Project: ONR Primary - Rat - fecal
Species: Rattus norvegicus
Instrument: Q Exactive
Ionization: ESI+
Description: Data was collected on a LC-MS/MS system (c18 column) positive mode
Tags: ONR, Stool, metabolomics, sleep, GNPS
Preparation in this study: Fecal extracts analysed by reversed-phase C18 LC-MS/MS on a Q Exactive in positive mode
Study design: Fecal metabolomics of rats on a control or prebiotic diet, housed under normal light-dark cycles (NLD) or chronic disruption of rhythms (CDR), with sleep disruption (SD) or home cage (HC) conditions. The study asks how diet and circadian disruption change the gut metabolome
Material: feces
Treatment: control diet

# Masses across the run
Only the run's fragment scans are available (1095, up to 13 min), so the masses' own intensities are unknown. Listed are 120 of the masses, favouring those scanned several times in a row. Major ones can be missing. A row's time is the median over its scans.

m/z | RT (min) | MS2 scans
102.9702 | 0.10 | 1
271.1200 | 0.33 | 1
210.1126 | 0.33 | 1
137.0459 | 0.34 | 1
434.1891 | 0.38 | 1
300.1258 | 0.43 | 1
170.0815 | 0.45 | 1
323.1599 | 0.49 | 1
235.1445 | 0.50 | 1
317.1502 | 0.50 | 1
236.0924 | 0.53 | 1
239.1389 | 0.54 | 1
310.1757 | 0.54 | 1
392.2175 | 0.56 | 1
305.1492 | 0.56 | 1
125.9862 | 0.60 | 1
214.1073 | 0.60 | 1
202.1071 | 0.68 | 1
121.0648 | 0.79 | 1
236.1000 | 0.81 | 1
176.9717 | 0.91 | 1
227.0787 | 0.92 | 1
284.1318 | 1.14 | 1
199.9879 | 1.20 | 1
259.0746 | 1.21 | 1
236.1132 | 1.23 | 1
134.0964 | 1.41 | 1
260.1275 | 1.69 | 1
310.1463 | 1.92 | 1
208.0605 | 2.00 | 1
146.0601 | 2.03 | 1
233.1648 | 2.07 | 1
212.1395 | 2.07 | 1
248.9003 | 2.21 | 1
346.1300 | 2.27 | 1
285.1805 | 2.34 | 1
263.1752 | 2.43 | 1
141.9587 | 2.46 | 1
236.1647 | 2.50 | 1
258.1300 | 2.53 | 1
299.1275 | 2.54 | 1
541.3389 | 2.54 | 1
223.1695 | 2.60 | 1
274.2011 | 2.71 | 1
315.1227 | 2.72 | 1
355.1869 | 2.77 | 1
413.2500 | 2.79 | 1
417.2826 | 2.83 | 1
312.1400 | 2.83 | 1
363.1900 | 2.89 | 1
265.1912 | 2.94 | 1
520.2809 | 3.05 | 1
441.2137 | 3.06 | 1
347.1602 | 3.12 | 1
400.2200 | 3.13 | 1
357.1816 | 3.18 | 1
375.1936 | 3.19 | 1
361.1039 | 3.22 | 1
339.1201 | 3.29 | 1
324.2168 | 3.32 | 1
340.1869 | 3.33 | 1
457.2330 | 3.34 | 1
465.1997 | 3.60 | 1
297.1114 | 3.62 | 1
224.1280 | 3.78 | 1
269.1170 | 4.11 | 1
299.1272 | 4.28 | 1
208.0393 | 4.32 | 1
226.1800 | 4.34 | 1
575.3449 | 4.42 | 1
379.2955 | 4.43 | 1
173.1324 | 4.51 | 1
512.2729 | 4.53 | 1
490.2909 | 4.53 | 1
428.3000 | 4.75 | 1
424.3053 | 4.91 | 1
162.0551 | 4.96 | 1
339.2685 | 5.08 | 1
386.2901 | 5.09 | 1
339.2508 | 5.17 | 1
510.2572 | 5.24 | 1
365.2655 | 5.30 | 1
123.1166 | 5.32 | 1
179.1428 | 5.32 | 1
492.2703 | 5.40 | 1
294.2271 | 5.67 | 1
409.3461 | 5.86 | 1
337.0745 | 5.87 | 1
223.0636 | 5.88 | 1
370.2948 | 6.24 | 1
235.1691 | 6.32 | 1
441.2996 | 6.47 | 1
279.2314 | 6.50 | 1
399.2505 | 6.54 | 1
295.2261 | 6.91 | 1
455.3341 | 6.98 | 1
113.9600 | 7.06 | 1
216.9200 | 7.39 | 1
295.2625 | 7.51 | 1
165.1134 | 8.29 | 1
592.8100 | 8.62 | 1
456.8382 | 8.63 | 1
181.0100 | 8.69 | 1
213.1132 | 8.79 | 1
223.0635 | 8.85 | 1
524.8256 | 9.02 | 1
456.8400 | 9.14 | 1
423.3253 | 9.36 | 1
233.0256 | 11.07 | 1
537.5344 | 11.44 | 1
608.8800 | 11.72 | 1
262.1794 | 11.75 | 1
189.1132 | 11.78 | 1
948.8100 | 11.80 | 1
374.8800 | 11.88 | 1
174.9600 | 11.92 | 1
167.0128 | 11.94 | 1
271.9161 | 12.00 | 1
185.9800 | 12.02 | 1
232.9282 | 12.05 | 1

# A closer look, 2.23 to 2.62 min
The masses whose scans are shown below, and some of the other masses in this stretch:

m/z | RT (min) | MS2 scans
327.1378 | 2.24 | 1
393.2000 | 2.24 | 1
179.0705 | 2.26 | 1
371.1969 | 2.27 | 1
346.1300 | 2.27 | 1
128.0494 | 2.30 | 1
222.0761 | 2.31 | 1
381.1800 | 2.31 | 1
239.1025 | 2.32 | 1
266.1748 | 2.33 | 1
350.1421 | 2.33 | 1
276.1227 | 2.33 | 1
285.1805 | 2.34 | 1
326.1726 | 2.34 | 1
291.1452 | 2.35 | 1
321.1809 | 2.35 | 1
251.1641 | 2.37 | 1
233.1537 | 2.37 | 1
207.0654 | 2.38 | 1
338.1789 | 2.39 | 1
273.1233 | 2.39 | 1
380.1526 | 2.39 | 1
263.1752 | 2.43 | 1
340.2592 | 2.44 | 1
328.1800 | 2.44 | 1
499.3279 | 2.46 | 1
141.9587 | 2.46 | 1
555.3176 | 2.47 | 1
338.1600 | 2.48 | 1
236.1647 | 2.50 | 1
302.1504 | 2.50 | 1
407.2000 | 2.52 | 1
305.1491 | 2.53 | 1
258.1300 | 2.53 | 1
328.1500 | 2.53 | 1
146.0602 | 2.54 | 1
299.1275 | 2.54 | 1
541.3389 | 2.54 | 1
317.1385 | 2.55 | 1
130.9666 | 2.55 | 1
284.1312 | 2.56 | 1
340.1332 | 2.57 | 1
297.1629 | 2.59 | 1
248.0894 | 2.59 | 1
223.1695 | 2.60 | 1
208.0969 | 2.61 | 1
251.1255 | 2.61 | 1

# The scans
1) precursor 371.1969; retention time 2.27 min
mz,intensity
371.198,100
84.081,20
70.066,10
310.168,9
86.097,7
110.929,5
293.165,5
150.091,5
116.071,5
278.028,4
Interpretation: Ranked ion formulas (unconfirmed): C21H27N2O4+ 0.55. The first would be C21H26N2O4 as [M+H]+. Under C21H27N2O4+: fragments: 293.165 C19H21N2O+, 150.091 C9H12NO+, 116.071 C5H10NO2+, 86.097 C5H12N+, 84.081 C5H10N+, 70.066 C4H8N+. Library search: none.

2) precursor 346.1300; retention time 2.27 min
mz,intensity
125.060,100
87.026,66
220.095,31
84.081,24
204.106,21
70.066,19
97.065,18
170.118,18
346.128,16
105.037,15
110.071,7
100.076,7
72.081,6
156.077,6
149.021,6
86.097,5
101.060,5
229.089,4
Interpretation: Small ions: 156.077 C6H10N3O2+, 100.076 C5H10NO+, 97.065 C6H9O+, 86.097 C5H12N+, 84.081 C5H10N+, 72.081 C4H10N+, 70.066 C4H8N+. Possible markers: 84.081 (lysine or pipecolate immonium), 70.066 (proline immonium). No confident formula. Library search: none.

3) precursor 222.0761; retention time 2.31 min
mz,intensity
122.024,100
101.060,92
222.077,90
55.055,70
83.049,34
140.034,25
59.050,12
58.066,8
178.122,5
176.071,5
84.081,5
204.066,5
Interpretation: The ion is C11H12NO4+. Another ion of the same compound would help confirm this. Confidence 0.95.
Peak assignments: m/z 222.077 C11H12NO4+ (precursor); m/z 204.066 C11H10NO3+ loss of H2O; m/z 176.071 C10H10NO2+ loss of CH2O2; m/z 140.034 C6H6NO3+ loss of C5H6O; m/z 122.024 C6H4NO2+ loss of C5H8O2; m/z 101.060 C5H9O2+ loss of C6H3NO2; m/z 83.049 C5H7O+ loss of C6H5NO3; m/z 59.050 C3H7O+ loss of C8H5NO3; m/z 58.066 C3H8N+ loss of C8H4O4; m/z 55.055 C4H7+ loss of C7H5NO4

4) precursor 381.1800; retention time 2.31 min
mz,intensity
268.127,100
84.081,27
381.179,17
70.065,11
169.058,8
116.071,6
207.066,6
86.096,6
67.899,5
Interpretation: Small ions: 116.071 C5H10NO2+, 86.096 C5H12N+, 84.081 C5H10N+, 70.065 C4H8N+. Possible markers: 84.081 (lysine or pipecolate immonium). No confident formula. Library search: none.

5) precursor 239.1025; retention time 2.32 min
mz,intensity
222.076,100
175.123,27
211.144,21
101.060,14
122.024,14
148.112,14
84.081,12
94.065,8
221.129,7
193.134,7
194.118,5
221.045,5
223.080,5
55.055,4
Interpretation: The ion is C11H15N2O4+. Confidence 0.97.
Peak assignments: m/z 222.076 C11H12NO4+ loss of NH3; m/z 148.112 C10H14N+ loss of CHNO4; m/z 122.024 C6H4NO2+ loss of C5H11NO2; m/z 101.060 C5H9O2+ loss of C6H6N2O2; m/z 94.065 C6H8N+ loss of C5H7NO4; m/z 84.081 C5H10N+ loss of C6H5NO4; m/z 55.055 C4H7+ loss of C7H8N2O4

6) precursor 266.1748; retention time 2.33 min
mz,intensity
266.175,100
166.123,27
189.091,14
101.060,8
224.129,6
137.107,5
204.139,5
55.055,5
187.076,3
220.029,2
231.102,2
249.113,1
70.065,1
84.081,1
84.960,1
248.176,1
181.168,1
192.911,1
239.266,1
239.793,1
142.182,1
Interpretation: The ion is C15H24NO3+. Confidence 0.99.
Peak assignments: m/z 266.175 C15H24NO3+ (precursor); m/z 224.129 C12H18NO3+ loss of C3H6; m/z 204.139 C13H18NO+ loss of C2H6O2; m/z 189.091 C12H13O2+; m/z 166.123 C10H16NO+ loss of C5H8O2; m/z 101.060 C5H9O2+ loss of C10H15NO; m/z 84.081 C5H10N+ loss of C10H14O3; m/z 70.065 C4H8N+ loss of C11H16O3; m/z 55.055 C4H7+

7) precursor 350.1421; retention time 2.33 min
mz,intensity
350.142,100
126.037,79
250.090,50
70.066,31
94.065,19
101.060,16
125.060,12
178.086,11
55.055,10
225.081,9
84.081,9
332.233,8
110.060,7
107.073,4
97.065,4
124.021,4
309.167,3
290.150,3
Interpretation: Ranked ion formulas (unconfirmed): C18H24NO4S+ 0.81. The first would be C18H23NO4S as [M+H]+. Under C18H24NO4S+: fragments: 250.090 C13H16NO2S+, 178.086 C10H12NO2+, 126.037 C6H8NS+, 125.060 C7H9O2+, 124.021 C6H6NS+, 110.060 C6H8NO+, 101.060 C5H9O2+, 97.065 C6H9O+, 94.065 C6H8N+, 84.081 C5H10N+, 70.066 C4H8N+, 55.055 C4H7+. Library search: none.

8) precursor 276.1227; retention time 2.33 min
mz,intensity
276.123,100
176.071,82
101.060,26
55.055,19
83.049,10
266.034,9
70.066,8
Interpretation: The ion is C15H18NO4+. Confidence 0.99.
Peak assignments: m/z 276.123 C15H18NO4+ (precursor); m/z 176.071 C10H10NO2+ loss of C5H8O2; m/z 101.060 C5H9O2+ loss of C10H9NO2; m/z 83.049 C5H7O+ loss of C10H11NO3; m/z 70.066 C4H8N+; m/z 55.055 C4H7+

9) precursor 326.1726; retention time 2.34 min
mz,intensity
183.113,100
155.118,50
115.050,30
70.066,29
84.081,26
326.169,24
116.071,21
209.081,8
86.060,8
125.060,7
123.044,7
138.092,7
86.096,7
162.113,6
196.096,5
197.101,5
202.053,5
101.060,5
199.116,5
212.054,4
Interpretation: Small ions: 162.113 C7H16NO3+, 138.092 C8H12NO+, 116.071 C5H10NO2+, 115.050 C4H7N2O2+, 86.096 C5H12N+, 86.060 C4H8NO+, 84.081 C5H10N+, 70.066 C4H8N+. Possible markers: 84.081 (lysine or pipecolate immonium), 70.066 (proline immonium). No confident formula. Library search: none.

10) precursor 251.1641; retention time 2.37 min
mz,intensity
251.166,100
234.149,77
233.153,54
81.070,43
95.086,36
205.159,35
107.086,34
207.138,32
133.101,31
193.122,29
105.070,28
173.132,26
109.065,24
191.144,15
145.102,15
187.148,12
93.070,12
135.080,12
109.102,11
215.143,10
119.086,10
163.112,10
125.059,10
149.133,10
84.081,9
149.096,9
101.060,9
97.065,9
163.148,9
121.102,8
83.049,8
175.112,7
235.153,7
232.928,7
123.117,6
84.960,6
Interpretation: Precursor loses H2O to 233.153, CH2O2 to 205.159, C2H4O2 to 191.144, CH2O2 + H2O to 187.148. Small ions: 173.132 C13H17+, 163.148 C12H19+, 149.133 C11H17+, 149.096 C10H13O+, 145.102 C11H13+, 133.101 C10H13+, 123.117 C9H15+, 121.102 C9H13+, 119.086 C9H11+, 109.102 C8H13+, 109.065 C7H9O+, 107.086 C8H11+, 105.070 C8H9+, 101.060 C5H9O2+, 95.086 C7H11+, 93.070 C7H9+, 84.081 C5H10N+, 81.070 C6H9+. No confident formula. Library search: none.

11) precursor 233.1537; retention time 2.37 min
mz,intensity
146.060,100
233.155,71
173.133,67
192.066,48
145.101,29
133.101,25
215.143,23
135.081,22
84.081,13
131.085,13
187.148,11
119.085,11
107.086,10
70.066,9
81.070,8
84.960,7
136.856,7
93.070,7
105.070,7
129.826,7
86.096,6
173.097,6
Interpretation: Precursor loses H2O to 215.143, CH2O2 to 187.148, C2H4O2 to 173.133. Small ions: 173.133 C13H17+, 145.101 C11H13+, 133.101 C10H13+, 131.085 C10H11+, 119.085 C9H11+, 107.086 C8H11+, 105.070 C8H9+, 93.070 C7H9+, 86.096 C5H12N+, 84.081 C5H10N+, 81.070 C6H9+, 70.066 C4H8N+. No confident formula. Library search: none.

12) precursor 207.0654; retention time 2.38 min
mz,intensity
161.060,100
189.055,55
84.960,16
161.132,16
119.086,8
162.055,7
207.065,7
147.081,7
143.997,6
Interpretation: Ion C11H11O4+, likely [M+H]+ of C11H10O4; structure open. Confidence 0.85.
Peak assignments: m/z 207.065 C11H11O4+ (precursor); m/z 189.055 C11H9O3+ loss of H2O; m/z 161.060 C10H9O2+ loss of CH2O2; m/z 119.086 C9H11+ loss of C2O4

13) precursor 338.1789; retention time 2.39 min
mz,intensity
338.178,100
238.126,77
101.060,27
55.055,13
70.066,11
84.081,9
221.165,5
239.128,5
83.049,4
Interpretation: Small ions: 84.081 C5H10N+, 70.066 C4H8N+, 55.055 C4H7+. Ranked ion formulas (unconfirmed): C18H28NO3S+ 0.38. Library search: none.

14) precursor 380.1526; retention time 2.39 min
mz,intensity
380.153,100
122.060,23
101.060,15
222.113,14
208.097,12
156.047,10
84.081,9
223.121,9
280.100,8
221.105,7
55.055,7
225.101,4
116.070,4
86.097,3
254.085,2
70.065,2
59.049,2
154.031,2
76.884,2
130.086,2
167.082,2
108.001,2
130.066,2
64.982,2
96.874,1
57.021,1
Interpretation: Ranked ion formulas (unconfirmed): C19H26NO5S+ 0.54. Under C19H26NO5S+: assigned product ions: 280.100 C14H18NO3S+, 254.085 C12H16NO3S+, 222.113 C12H16NO3+, 208.097 C11H14NO3+, 156.047 C7H10NOS+, 154.031 C7H8NOS+, 130.086 C6H12NO2+, 130.066 C9H8N+, 122.060 C7H8NO+, 116.070 C5H10NO2+, 101.060 C5H9O2+, 86.097 C5H12N+, 84.081 C5H10N+, 70.065 C4H8N+, 59.049 C3H7O+, 55.055 C4H7+. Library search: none.

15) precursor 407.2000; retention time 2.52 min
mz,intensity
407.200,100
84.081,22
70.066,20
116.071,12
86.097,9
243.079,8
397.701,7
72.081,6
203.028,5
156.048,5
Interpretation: Small ions: 116.071 C5H10NO2+, 86.097 C5H12N+, 84.081 C5H10N+, 72.081 C4H10N+, 70.066 C4H8N+. Possible markers: 86.097 (leucine or isoleucine immonium), 84.081 (lysine or pipecolate immonium), 70.066 (proline immonium). Ranked ion formulas (unconfirmed): C21H31N2O4S+ 0.49. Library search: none.

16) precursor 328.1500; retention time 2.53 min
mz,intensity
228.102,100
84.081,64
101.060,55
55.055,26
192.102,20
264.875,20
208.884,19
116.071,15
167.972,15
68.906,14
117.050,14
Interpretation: Small ions: 116.071 C5H10NO2+, 101.060 C5H9O2+, 84.081 C5H10N+, 55.055 C4H7+. Possible markers: 84.081 (lysine or pipecolate immonium). No confident formula. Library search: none.

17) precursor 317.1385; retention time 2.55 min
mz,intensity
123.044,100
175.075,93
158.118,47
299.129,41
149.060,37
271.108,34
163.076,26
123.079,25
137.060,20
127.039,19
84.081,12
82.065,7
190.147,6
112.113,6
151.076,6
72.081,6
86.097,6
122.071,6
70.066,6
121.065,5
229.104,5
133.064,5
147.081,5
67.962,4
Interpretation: Precursor loses H2O to 299.129. Small ions: 127.039 C6H7O3+, 122.071 C6H8N3+, 112.113 C7H14N+, 86.097 C5H12N+, 84.081 C5H10N+, 82.065 C5H8N+, 72.081 C4H10N+, 70.066 C4H8N+. Ranked ion formulas (unconfirmed): C12H22N4O4P+ 0.38. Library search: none.

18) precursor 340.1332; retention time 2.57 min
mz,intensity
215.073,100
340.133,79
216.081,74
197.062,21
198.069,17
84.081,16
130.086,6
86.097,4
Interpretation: Small ions: 130.086 C6H12NO2+, 84.081 C5H10N+. Possible markers: 84.081 (lysine or pipecolate immonium). Ranked ion formulas (unconfirmed): C15H22N3O4S+ 0.09. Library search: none.

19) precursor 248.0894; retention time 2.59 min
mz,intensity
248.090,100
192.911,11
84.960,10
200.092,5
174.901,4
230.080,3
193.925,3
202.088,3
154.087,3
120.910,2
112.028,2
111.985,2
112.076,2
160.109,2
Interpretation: The ion is C11H15NNaO4+. Another ion of the same compound would help confirm this.

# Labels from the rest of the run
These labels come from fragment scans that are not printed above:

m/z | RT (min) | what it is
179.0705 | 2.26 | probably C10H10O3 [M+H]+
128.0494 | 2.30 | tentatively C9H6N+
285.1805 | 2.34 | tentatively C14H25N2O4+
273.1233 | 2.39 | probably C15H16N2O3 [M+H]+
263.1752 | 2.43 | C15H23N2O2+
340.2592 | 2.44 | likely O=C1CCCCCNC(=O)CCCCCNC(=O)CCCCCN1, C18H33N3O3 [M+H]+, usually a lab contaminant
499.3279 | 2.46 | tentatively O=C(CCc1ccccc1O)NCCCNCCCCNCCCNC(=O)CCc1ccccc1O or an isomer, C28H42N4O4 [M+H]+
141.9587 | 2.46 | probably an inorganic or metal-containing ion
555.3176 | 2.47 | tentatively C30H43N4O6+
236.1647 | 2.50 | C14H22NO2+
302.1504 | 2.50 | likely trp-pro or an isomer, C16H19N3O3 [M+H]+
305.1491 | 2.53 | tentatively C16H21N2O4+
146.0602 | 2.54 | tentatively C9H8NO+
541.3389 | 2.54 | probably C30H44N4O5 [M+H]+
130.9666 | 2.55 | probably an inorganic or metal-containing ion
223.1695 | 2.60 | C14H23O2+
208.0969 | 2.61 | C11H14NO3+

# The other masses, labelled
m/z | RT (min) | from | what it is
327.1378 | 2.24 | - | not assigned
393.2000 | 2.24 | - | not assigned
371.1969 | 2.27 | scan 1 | not assigned
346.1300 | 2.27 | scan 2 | not assigned
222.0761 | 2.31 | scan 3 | probably C11H12NO4+
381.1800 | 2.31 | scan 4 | not assigned
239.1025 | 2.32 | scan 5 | C11H15N2O4+
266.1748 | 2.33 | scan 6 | C15H24NO3+
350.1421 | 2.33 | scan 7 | not assigned
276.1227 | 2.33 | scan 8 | C15H18NO4+
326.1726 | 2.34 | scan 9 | not assigned
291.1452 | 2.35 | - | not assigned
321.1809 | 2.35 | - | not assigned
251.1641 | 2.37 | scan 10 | not assigned
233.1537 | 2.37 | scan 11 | not assigned
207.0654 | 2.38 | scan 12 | probably C11H10O4 [M+H]+
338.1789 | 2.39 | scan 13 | not assigned
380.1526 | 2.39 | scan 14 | not assigned
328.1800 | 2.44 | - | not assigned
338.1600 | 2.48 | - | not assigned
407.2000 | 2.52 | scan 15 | not assigned
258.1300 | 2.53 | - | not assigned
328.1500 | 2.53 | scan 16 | not assigned
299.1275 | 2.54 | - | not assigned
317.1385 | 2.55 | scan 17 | not assigned
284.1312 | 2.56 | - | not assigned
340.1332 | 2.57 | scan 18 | not assigned
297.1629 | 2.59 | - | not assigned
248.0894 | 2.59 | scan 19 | probably C11H15NNaO4+
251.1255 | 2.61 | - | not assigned